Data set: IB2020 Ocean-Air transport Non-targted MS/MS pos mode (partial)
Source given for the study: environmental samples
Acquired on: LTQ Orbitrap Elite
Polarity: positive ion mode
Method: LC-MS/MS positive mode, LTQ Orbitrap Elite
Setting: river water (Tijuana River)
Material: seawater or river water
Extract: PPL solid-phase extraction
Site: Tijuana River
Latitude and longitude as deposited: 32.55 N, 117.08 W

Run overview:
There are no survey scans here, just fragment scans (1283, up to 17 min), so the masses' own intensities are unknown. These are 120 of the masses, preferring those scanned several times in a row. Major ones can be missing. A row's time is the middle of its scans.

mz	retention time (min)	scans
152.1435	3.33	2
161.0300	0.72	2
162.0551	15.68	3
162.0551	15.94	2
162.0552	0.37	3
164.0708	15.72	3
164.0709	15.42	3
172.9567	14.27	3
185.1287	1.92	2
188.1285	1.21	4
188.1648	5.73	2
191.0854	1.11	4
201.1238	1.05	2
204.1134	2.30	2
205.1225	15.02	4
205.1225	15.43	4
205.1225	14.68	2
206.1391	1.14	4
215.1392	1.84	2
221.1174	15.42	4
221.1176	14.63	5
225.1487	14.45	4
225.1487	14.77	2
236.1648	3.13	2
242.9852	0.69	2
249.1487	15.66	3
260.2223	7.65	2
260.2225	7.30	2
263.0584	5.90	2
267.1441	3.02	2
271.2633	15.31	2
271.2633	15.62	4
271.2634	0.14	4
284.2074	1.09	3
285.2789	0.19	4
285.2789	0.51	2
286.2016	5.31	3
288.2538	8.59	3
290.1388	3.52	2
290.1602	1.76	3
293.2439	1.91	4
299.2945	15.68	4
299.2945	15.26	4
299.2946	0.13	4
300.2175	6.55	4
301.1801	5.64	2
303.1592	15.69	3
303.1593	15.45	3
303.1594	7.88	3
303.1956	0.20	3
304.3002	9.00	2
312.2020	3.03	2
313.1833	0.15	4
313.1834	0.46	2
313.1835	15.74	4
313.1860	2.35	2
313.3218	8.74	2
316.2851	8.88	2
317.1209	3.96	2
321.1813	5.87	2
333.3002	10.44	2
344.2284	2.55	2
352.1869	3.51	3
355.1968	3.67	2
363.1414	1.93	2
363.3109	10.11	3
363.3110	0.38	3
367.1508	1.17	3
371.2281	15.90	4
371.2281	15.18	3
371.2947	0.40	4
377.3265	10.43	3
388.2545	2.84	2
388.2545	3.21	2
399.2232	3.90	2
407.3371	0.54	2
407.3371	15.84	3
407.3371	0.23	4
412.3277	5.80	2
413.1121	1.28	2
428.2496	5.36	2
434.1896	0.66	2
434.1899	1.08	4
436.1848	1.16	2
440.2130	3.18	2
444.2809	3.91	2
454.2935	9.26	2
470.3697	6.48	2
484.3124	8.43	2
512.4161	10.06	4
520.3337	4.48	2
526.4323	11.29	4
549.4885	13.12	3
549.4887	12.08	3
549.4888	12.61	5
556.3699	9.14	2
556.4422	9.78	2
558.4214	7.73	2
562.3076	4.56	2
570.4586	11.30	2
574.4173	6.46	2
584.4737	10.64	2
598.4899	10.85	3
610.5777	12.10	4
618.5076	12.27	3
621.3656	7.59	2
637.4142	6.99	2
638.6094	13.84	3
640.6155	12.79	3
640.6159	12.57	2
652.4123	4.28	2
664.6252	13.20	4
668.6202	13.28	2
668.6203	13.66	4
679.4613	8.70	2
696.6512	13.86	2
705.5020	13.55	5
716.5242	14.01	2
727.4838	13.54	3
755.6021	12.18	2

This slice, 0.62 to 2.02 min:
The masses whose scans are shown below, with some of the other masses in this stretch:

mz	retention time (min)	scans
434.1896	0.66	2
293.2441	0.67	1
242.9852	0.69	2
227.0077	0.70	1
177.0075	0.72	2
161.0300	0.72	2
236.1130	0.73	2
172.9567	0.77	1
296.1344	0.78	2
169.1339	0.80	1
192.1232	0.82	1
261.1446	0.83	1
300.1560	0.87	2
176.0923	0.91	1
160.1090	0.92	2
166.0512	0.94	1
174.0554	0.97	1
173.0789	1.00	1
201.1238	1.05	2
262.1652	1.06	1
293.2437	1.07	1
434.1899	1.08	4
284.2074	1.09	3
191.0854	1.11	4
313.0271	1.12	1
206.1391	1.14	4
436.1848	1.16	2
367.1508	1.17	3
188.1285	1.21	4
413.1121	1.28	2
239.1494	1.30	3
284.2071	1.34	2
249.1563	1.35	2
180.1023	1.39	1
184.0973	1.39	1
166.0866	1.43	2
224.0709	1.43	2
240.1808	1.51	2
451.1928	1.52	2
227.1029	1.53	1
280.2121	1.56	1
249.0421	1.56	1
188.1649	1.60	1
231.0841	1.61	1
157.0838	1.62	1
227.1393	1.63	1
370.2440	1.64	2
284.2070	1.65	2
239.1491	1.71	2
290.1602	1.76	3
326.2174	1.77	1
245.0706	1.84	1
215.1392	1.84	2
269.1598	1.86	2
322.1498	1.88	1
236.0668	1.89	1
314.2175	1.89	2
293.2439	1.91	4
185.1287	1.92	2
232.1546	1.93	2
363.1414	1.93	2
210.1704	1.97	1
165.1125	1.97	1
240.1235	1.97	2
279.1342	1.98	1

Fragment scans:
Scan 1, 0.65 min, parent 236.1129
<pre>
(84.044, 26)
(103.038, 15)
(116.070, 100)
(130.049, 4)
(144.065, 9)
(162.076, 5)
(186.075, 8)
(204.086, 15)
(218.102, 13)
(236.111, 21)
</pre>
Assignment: Fragments: 116.070 C5H10NO2+, 84.044 C4H6NO+. C9H18NO6+; most likely C9H17NO6 as [M+H]+. No structure assigned.
Ranked candidates for C9H17NO6 [M+H]+:
- COC(=O)CCC(N)C(=O)OCC(O)CO (in silico), p=0.14
- not listed, p=0.86

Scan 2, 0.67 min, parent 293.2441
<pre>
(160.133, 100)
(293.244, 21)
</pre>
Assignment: Edetol, CC(O)CN(CCN(CC(C)O)CC(C)O)CC(C)O or a close isomer (C14H32N2O4, [M+H]+). Likely class: Organonitrogen compounds.
Ranked candidates for C14H32N2O4 [M+H]+:
- Edetol, CC(O)CN(CCN(CC(C)O)CC(C)O)CC(C)O, p=0.45
- not listed, p=0.55

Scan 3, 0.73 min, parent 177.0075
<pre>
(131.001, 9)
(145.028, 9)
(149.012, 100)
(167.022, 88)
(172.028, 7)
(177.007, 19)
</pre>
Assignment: Likely metal adduct ion.

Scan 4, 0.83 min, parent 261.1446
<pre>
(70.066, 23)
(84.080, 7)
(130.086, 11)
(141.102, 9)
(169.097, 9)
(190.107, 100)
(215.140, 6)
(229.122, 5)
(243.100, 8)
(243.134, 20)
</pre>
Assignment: Precursor loses H2O to 243.134. Peaks explained: 243.134 C11H19N2O4+, 190.107 C8H16NO4+, 70.066 C4H8N+. C11H21N2O5+; most likely C11H20N2O5 as [M+H]+. No structure assigned. Likely class: Carboxylic acids and derivatives.

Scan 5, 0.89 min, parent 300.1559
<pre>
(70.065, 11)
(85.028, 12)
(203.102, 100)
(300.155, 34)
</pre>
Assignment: Fragment formulas: 203.102 C8H15N2O4+, 85.028 C4H5O2+, 70.065 C4H8N+. C13H22N3O5+; most likely C13H21N3O5 as [M+H]+. No structure assigned.
Ranked candidates for C13H21N3O5 [M+H]+:
- CC(NC(=O)C1CC(O)CN1C(=O)C1CCCN1)C(=O)O (in silico), p=0.21
- not listed, p=0.79

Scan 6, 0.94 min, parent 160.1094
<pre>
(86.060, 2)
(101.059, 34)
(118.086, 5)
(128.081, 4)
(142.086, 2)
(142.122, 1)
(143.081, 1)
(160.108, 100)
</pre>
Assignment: Precursor loses CH4O to 128.081. By mass alone: 128.081 C5H10N3O+, 118.086 C5H12NO2+, 101.059 C5H9O2+. Formula: undetermined. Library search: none.

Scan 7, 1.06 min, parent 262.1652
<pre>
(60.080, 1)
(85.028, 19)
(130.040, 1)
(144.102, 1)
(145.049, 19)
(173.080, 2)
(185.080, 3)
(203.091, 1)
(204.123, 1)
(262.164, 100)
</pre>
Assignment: Lipid: CAR 5:0;O (C12H23NO5, [M+H]+).

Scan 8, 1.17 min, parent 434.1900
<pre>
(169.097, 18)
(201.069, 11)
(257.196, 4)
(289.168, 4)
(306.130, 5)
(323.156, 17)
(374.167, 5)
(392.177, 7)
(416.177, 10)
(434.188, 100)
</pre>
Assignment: Precursor loses H2O to 416.177, C2H2O to 392.177, C2H4O2 to 374.167. By mass alone: 169.097 C8H13N2O2+. Candidate ion formulas, none certain: C25H28N3O2S+ 0.87. Top candidate: [M+H]+ of C25H27N3O2S. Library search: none.

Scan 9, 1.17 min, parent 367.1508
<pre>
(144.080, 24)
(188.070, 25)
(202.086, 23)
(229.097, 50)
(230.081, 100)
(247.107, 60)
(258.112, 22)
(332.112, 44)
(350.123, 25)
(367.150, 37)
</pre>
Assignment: Precursor loses NH3 to 350.123, H2O + NH3 to 332.112. [M+H]+ of C17H22N2O7; probably 1-beta-D-Glucopyranosyl-L-tryptophan, NC(Cc1cn(C2OC(CO)C(O)C(O)C2O)c2ccccc12)C(=O)O or a near isomer.

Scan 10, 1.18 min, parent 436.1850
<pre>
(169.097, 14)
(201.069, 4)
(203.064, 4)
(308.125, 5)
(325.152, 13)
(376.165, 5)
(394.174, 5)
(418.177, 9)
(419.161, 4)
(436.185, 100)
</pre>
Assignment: By mass alone: 169.097 C8H13N2O2+. Formula: undetermined. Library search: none.

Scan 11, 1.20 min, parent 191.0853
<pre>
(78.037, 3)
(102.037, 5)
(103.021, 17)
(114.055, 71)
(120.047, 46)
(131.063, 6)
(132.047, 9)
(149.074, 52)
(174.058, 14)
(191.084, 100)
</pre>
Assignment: C7H15N2O2S+; most likely C7H14N2O2S as [M+H]+. No structure assigned. Likely class: Carboxylic acids and derivatives.
Ranked candidates for C7H14N2O2S [M+H]+:
- S-[2-(3-aminopropanoylamino)ethyl] ethanethioate, CC(=O)SCCNC(=O)CCN, p=0.38
- CC(=O)NCCC(=O)SCCN (in silico), p=0.04
- not listed, p=0.58

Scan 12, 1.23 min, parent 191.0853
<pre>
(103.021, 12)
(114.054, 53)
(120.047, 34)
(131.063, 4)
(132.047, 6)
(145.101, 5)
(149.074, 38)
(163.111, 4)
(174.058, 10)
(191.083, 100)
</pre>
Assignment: Precursor loses NH3 to 174.058, C2H2O to 149.074. C7H15N2O2S+; most likely C7H14N2O2S as [M+H]+. No structure assigned. Likely class: Carboxylic acids and derivatives.
Ranked candidates for C7H14N2O2S [M+H]+:
- S-[2-(3-aminopropanoylamino)ethyl] ethanethioate, CC(=O)SCCNC(=O)CCN, p=0.38
- CC(=O)NCCC(=O)SCCN (in silico), p=0.04
- not listed, p=0.58

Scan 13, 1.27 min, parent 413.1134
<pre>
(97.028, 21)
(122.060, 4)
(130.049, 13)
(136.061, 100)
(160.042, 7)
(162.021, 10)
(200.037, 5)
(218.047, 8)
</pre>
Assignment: By mass alone: 136.061 C5H6N5+, 130.049 C5H8NO3+, 97.028 C5H5O2+. Commonly read as 136.061 (protonated adenine), though other structures fit. Formula: undetermined. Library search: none.

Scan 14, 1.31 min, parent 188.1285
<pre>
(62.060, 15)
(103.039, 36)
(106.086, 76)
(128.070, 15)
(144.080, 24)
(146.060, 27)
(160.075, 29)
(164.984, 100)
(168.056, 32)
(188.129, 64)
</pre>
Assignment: Assigned ions: 106.086 C4H12NO2+, 103.039 C4H7O3+. Ion formula probably C9H18NO3+.

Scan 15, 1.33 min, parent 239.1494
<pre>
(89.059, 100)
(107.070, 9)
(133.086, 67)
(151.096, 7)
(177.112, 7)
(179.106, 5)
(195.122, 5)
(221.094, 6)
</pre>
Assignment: Assigned ions: 195.122 C8H19O5+, 177.112 C8H17O4+, 151.096 C6H15O4+, 133.086 C6H13O3+, 107.070 C4H11O3+, 89.059 C4H9O2+. [M+H]+ of C10H22O6; probably pentaethylene glycol, OCCOCCOCCOCCOCCO or a near isomer.
Ranked candidates for C10H22O6 [M+H]+:
- pentaethylene glycol, OCCOCCOCCOCCOCCO, p=0.49
- not listed, p=0.51

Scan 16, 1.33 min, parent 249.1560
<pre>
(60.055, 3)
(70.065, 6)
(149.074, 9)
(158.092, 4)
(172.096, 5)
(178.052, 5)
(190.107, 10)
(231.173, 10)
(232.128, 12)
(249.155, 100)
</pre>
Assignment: Precursor loses NH3 to 232.128, C3H9NO2 to 158.092. Peaks explained: 232.128 C9H18N3O4+, 190.107 C8H16NO4+. C9H21N4O4+; most likely C9H20N4O4 as [M+H]+. No structure assigned.

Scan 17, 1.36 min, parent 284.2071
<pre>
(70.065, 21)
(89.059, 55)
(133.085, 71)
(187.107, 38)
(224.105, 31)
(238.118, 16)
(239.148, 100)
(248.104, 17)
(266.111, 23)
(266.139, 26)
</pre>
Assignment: Precursor loses C2H7N to 239.148. Ion formula C12H30NO6+; adduct and structure open. A better scan would help confirm this.

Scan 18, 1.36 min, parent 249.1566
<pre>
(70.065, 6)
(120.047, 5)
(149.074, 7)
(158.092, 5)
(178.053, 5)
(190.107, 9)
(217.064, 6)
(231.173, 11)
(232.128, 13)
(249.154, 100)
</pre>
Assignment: Precursor loses NH3 to 232.128, C3H9NO2 to 158.092. C9H21N4O4+; most likely C9H20N4O4 as [M+H]+. No structure assigned.

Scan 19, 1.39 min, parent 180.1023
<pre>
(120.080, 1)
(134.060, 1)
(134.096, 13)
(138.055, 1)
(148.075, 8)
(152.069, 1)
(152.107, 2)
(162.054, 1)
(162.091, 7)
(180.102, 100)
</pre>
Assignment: Fragment formulas: 162.091 C10H12NO+, 152.107 C9H14NO+, 152.069 C8H10NO2+, 148.075 C9H10NO+, 134.096 C9H12N+, 120.080 C8H10N+. C10H14NO2+; most likely C10H13NO2 as [M+H]+. No structure assigned.
Ranked candidates for C10H13NO2 [M+H]+:
- N-Methylphenylalanine, CNC(Cc1ccccc1)C(=O)O, p=0.06
- fusaric acid, CCCCc1ccc(C(=O)O)nc1, p=0.04
- not listed, p=0.90

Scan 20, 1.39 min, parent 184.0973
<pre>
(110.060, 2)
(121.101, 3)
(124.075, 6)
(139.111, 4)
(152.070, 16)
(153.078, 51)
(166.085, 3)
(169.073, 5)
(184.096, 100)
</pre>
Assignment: C9H14NO3+; most likely C9H13NO3 as [M+H]+. No structure assigned.
Ranked candidates for C9H13NO3 [M+H]+:
- 3,4,5-trimethoxyaniline, COc1cc(N)cc(OC)c1OC, p=0.31
- 2,4,6-Trimethoxyaniline, COc1cc(OC)c(N)c(OC)c1, p=0.05
- not listed, p=0.64

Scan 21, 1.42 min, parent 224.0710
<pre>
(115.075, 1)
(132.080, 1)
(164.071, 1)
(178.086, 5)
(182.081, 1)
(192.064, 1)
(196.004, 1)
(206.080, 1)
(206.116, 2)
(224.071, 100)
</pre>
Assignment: Formula: undetermined. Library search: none.

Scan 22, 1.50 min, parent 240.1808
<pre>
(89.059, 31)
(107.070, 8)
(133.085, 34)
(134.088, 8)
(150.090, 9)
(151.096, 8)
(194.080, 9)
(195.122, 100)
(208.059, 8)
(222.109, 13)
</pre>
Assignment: Precursor loses C2H7N to 195.122. C10H26NO5+; most likely C10H22O5 as [M+NH4]+. No structure assigned. Likely class: Organooxygen compounds.
Ranked candidates for C10H22O5 [M+NH4]+:
- 3,6,9,12-Tetraoxatetradecan-1-ol, CCOCCOCCOCCOCCO, p=0.49
- not listed, p=0.51

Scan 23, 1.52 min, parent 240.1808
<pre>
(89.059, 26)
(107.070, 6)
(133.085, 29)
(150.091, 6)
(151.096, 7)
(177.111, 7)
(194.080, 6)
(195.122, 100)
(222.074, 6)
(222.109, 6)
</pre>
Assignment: C10H26NO5+; most likely C10H22O5 as [M+NH4]+. No structure assigned. Likely class: Organooxygen compounds.
Ranked candidates for C10H22O5 [M+NH4]+:
- 3,6,9,12-Tetraoxatetradecan-1-ol, CCOCCOCCOCCOCCO, p=0.43
- not listed, p=0.57

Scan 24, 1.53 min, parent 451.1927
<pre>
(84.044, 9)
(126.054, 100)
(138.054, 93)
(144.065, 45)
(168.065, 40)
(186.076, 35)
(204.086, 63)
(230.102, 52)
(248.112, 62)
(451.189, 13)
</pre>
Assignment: Precursor loses C8H13NO5 to 248.112. Assigned product ions: 204.086 C8H14NO5+, 138.054 C7H8NO2+, 126.054 C6H8NO2+. Ion formula probably C18H31N2O11+.

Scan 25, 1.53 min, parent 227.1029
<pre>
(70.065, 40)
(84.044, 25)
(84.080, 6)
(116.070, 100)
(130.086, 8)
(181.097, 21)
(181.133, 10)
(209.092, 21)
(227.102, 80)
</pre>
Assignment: Losses: H2O (water) to 209.092, CH2O2 (formic acid (or H2O + CO)) to 181.097. Marker ions: 70.065 pyrrolinium (proline/pyrrolidine immonium). C10H14N2O4, seen as [M+H]+. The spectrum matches PyroGlu-Pro, O=C1CCC(C(=O)N2CCCC2C(=O)O)N1 (MSI level 2).

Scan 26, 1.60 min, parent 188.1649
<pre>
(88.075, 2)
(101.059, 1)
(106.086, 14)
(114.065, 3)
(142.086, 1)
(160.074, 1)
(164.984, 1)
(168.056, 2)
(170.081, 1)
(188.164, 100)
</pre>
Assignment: C10H22NO2+; most likely C10H21NO2 as [M+H]+. No structure assigned.
Ranked candidates for C10H21NO2 [M+H]+:
- Cyclohexyldiethanolamine, OCCN(CCO)C1CCCCC1, p=0.29
- not listed, p=0.71

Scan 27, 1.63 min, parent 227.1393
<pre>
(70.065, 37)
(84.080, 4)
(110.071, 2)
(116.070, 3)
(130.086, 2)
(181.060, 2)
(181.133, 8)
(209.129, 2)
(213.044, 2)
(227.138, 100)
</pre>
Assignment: C11H19N2O3+; most likely C11H18N2O3 as [M+H]+. No structure assigned. Likely class: Carboxylic acids and derivatives.

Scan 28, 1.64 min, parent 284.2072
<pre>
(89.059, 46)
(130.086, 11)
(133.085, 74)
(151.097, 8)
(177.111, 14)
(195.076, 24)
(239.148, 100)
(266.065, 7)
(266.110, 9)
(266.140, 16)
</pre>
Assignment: Precursor loses C2H7N to 239.148. C12H30NO6+; most likely C12H26O6 as [M+NH4]+. No structure assigned. Likely class: Organooxygen compounds. A better scan would help confirm this.
Ranked candidates for C12H26O6 [M+NH4]+:
- 3,6,9,12,15-Pentaoxaheptadecan-1-ol, CCOCCOCCOCCOCCOCCO, p=0.49
- not listed, p=0.51

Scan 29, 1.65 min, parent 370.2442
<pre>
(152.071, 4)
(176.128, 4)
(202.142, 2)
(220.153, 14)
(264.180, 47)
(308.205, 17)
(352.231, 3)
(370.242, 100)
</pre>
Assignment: Ion formula C16H36NO8+; adduct and structure open. Likely class: Benzene and substituted derivatives.

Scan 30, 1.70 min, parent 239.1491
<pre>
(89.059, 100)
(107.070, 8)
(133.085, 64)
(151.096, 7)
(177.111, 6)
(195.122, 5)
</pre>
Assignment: Ion formula C10H23O6+; adduct and structure open. Likely class: Organooxygen compounds. Possibly formed in the source.

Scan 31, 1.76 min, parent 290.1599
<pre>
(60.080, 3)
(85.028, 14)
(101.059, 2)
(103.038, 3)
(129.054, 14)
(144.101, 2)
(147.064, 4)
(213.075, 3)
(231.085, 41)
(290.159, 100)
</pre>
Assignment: Ion formula C13H24NO6+; adduct and structure open.

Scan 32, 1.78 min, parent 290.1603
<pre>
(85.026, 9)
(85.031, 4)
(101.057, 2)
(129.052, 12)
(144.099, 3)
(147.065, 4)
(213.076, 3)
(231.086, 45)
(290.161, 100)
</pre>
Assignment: Precursor loses C3H9N to 231.086. By mass alone: 147.065 C6H11O4+. Formula: undetermined. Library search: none.

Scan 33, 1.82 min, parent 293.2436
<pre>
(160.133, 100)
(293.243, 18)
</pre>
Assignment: C14H32N2O4, seen as [M+H]+; assigned to Edetol, CC(O)CN(CCN(CC(C)O)CC(C)O)CC(C)O.
Ranked candidates for C14H32N2O4 [M+H]+:
- Edetol, CC(O)CN(CCN(CC(C)O)CC(C)O)CC(C)O, p=0.94
- not listed, p=0.06

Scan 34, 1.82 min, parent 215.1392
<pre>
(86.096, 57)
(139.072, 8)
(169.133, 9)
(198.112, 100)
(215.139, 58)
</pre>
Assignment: C10H19N2O3+; most likely C10H18N2O3 as [M+H]+. No structure assigned.
Ranked candidates for C10H18N2O3 [M+H]+:
- 2-amino-5-oxo-5-piperidin-1-ylpentanoic acid, NC(CCC(=O)N1CCCCC1)C(=O)O (in silico), p=0.13
- not listed, p=0.87

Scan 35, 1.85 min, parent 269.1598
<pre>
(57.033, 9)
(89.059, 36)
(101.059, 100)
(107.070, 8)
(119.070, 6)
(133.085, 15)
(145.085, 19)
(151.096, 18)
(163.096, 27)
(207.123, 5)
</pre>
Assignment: Candidate ion formulas, none certain: C11H25O7+ 0.77. Top candidate: [M+H]+ of C11H24O7. Assuming C11H25O7+: peaks explained: 163.096 C7H15O4+, 145.085 C7H13O3+, 101.059 C5H9O2+, 89.059 C4H9O2+. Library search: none.

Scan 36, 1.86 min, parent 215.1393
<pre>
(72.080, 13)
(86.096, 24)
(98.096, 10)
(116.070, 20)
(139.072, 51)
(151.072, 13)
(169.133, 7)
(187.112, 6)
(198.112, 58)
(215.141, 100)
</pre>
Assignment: Precursor loses NH3 to 198.112, CH2O2 to 169.133, C5H7NO3 to 86.096. C10H19N2O3+; most likely C10H18N2O3 as [M+H]+. No structure assigned.

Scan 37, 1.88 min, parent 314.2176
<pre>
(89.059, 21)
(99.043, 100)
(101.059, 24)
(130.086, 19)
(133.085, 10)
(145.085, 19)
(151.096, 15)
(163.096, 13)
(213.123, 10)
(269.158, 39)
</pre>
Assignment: Precursor loses C2H7N to 269.158. C13H32NO7+; most likely C13H28O7 as [M+NH4]+. No structure assigned. A better scan would help confirm this.

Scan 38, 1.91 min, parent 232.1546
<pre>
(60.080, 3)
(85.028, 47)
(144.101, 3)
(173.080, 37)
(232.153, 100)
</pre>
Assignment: acylcarnitine; CAR 4:0; C11H21NO4; [M+H]+. Branching and the place of the chain on the backbone are not determined.

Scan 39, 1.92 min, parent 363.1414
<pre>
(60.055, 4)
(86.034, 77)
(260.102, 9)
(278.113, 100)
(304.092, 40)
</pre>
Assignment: Ion formula C12H28O10P+; adduct and structure open. A better scan would help confirm this.

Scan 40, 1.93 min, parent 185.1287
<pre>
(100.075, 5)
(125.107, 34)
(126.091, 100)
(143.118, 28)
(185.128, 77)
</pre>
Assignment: Ion formula C9H17N2O2+; adduct and structure open. Likely class: Pyrrolidines.

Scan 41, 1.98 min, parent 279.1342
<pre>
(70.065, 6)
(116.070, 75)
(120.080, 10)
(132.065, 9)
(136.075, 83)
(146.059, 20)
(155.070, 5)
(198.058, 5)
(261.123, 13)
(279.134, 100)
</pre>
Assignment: Tentative: tyrosyl-proline (C14H18N2O4, [M+H]+), C(N)(Cc1ccc(O)cc1)C(=O)N1CCCC1C(=O)O, or a close isomer. Compound class: Organic acids and derivatives > Carboxylic acids and derivatives.

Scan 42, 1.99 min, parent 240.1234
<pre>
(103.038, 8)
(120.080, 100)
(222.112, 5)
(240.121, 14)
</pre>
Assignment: C12H18NO4+; most likely C12H17NO4 as [M+H]+. No structure assigned.
Ranked candidates for C12H17NO4 [M+H]+:
- 2,3-dihydroxypropyl (2S)-2-amino-3-phenylpropanoate, NC(Cc1ccccc1)C(=O)OCC(O)CO, p=0.42
- NC(Cc1ccccc1)C(=O)OC(CO)CO (in silico), p=0.04
- not listed, p=0.54

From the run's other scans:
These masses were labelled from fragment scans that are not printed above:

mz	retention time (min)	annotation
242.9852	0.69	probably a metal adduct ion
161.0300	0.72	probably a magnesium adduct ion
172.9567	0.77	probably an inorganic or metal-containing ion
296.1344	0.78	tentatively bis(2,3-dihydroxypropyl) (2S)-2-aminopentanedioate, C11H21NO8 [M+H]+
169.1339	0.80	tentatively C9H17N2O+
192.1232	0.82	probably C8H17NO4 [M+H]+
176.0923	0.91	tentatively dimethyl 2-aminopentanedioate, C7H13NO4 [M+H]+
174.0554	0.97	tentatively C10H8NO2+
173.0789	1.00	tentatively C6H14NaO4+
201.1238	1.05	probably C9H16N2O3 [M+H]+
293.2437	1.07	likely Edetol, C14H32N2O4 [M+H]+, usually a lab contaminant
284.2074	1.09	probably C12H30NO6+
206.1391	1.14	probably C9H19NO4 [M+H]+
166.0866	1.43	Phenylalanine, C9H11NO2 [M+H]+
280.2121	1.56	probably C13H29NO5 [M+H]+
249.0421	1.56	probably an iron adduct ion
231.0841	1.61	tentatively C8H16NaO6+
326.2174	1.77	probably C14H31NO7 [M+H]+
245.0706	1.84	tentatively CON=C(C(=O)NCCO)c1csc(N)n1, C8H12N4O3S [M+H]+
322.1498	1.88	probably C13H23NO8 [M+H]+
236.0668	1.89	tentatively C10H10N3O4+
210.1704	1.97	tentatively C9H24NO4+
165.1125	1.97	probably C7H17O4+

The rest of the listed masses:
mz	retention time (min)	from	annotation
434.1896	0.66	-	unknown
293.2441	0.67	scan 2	Edetol or an isomer, C14H32N2O4 [M+H]+, usually a lab contaminant
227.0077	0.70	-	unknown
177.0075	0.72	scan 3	probably a metal adduct ion
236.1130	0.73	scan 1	probably C9H17NO6 [M+H]+
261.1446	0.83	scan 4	probably C11H20N2O5 [M+H]+
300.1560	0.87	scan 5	probably C13H21N3O5 [M+H]+
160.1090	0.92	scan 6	unknown
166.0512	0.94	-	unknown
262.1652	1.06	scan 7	CAR 5:0;O, C12H23NO5 [M+H]+
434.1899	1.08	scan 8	unknown
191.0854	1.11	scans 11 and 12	probably C7H14N2O2S [M+H]+
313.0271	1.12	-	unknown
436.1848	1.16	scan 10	unknown
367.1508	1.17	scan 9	likely 1-beta-D-Glucopyranosyl-L-tryptophan or an isomer, C17H22N2O7 [M+H]+
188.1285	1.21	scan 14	tentatively C9H18NO3+
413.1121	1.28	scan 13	unknown
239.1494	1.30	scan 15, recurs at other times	likely pentaethylene glycol or an isomer, C10H22O6 [M+H]+, usually a lab contaminant (perhaps background, or a peak's tail)
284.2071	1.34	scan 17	probably C12H30NO6+
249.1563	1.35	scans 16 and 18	probably C9H20N4O4 [M+H]+
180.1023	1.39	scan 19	probably C10H13NO2 [M+H]+
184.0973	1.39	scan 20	probably C9H13NO3 [M+H]+
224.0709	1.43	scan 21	unknown
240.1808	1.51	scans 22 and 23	probably C10H22O5 [M+NH4]+
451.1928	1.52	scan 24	tentatively C18H31N2O11+
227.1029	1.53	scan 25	putatively PyroGlu-Pro, C10H14N2O4 [M+H]+
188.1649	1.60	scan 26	probably C10H21NO2 [M+H]+
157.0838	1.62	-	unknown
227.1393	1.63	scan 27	probably C11H18N2O3 [M+H]+
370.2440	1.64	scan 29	C16H36NO8+
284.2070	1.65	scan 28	probably C12H26O6 [M+NH4]+
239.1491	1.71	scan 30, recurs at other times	C10H23O6+ (perhaps background, or a peak's tail)
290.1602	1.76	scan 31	C13H24NO6+
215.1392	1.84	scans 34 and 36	probably C10H18N2O3 [M+H]+
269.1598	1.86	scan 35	unknown
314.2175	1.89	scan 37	probably C13H28O7 [M+NH4]+
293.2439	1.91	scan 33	Edetol, C14H32N2O4 [M+H]+, usually a lab contaminant
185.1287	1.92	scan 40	C9H17N2O2+
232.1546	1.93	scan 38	CAR 4:0, C11H21NO4 [M+H]+
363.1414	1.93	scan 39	probably C12H28O10P+
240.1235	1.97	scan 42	probably C12H17NO4 [M+H]+
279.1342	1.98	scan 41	tentatively tyrosyl-proline or an isomer, C14H18N2O4 [M+H]+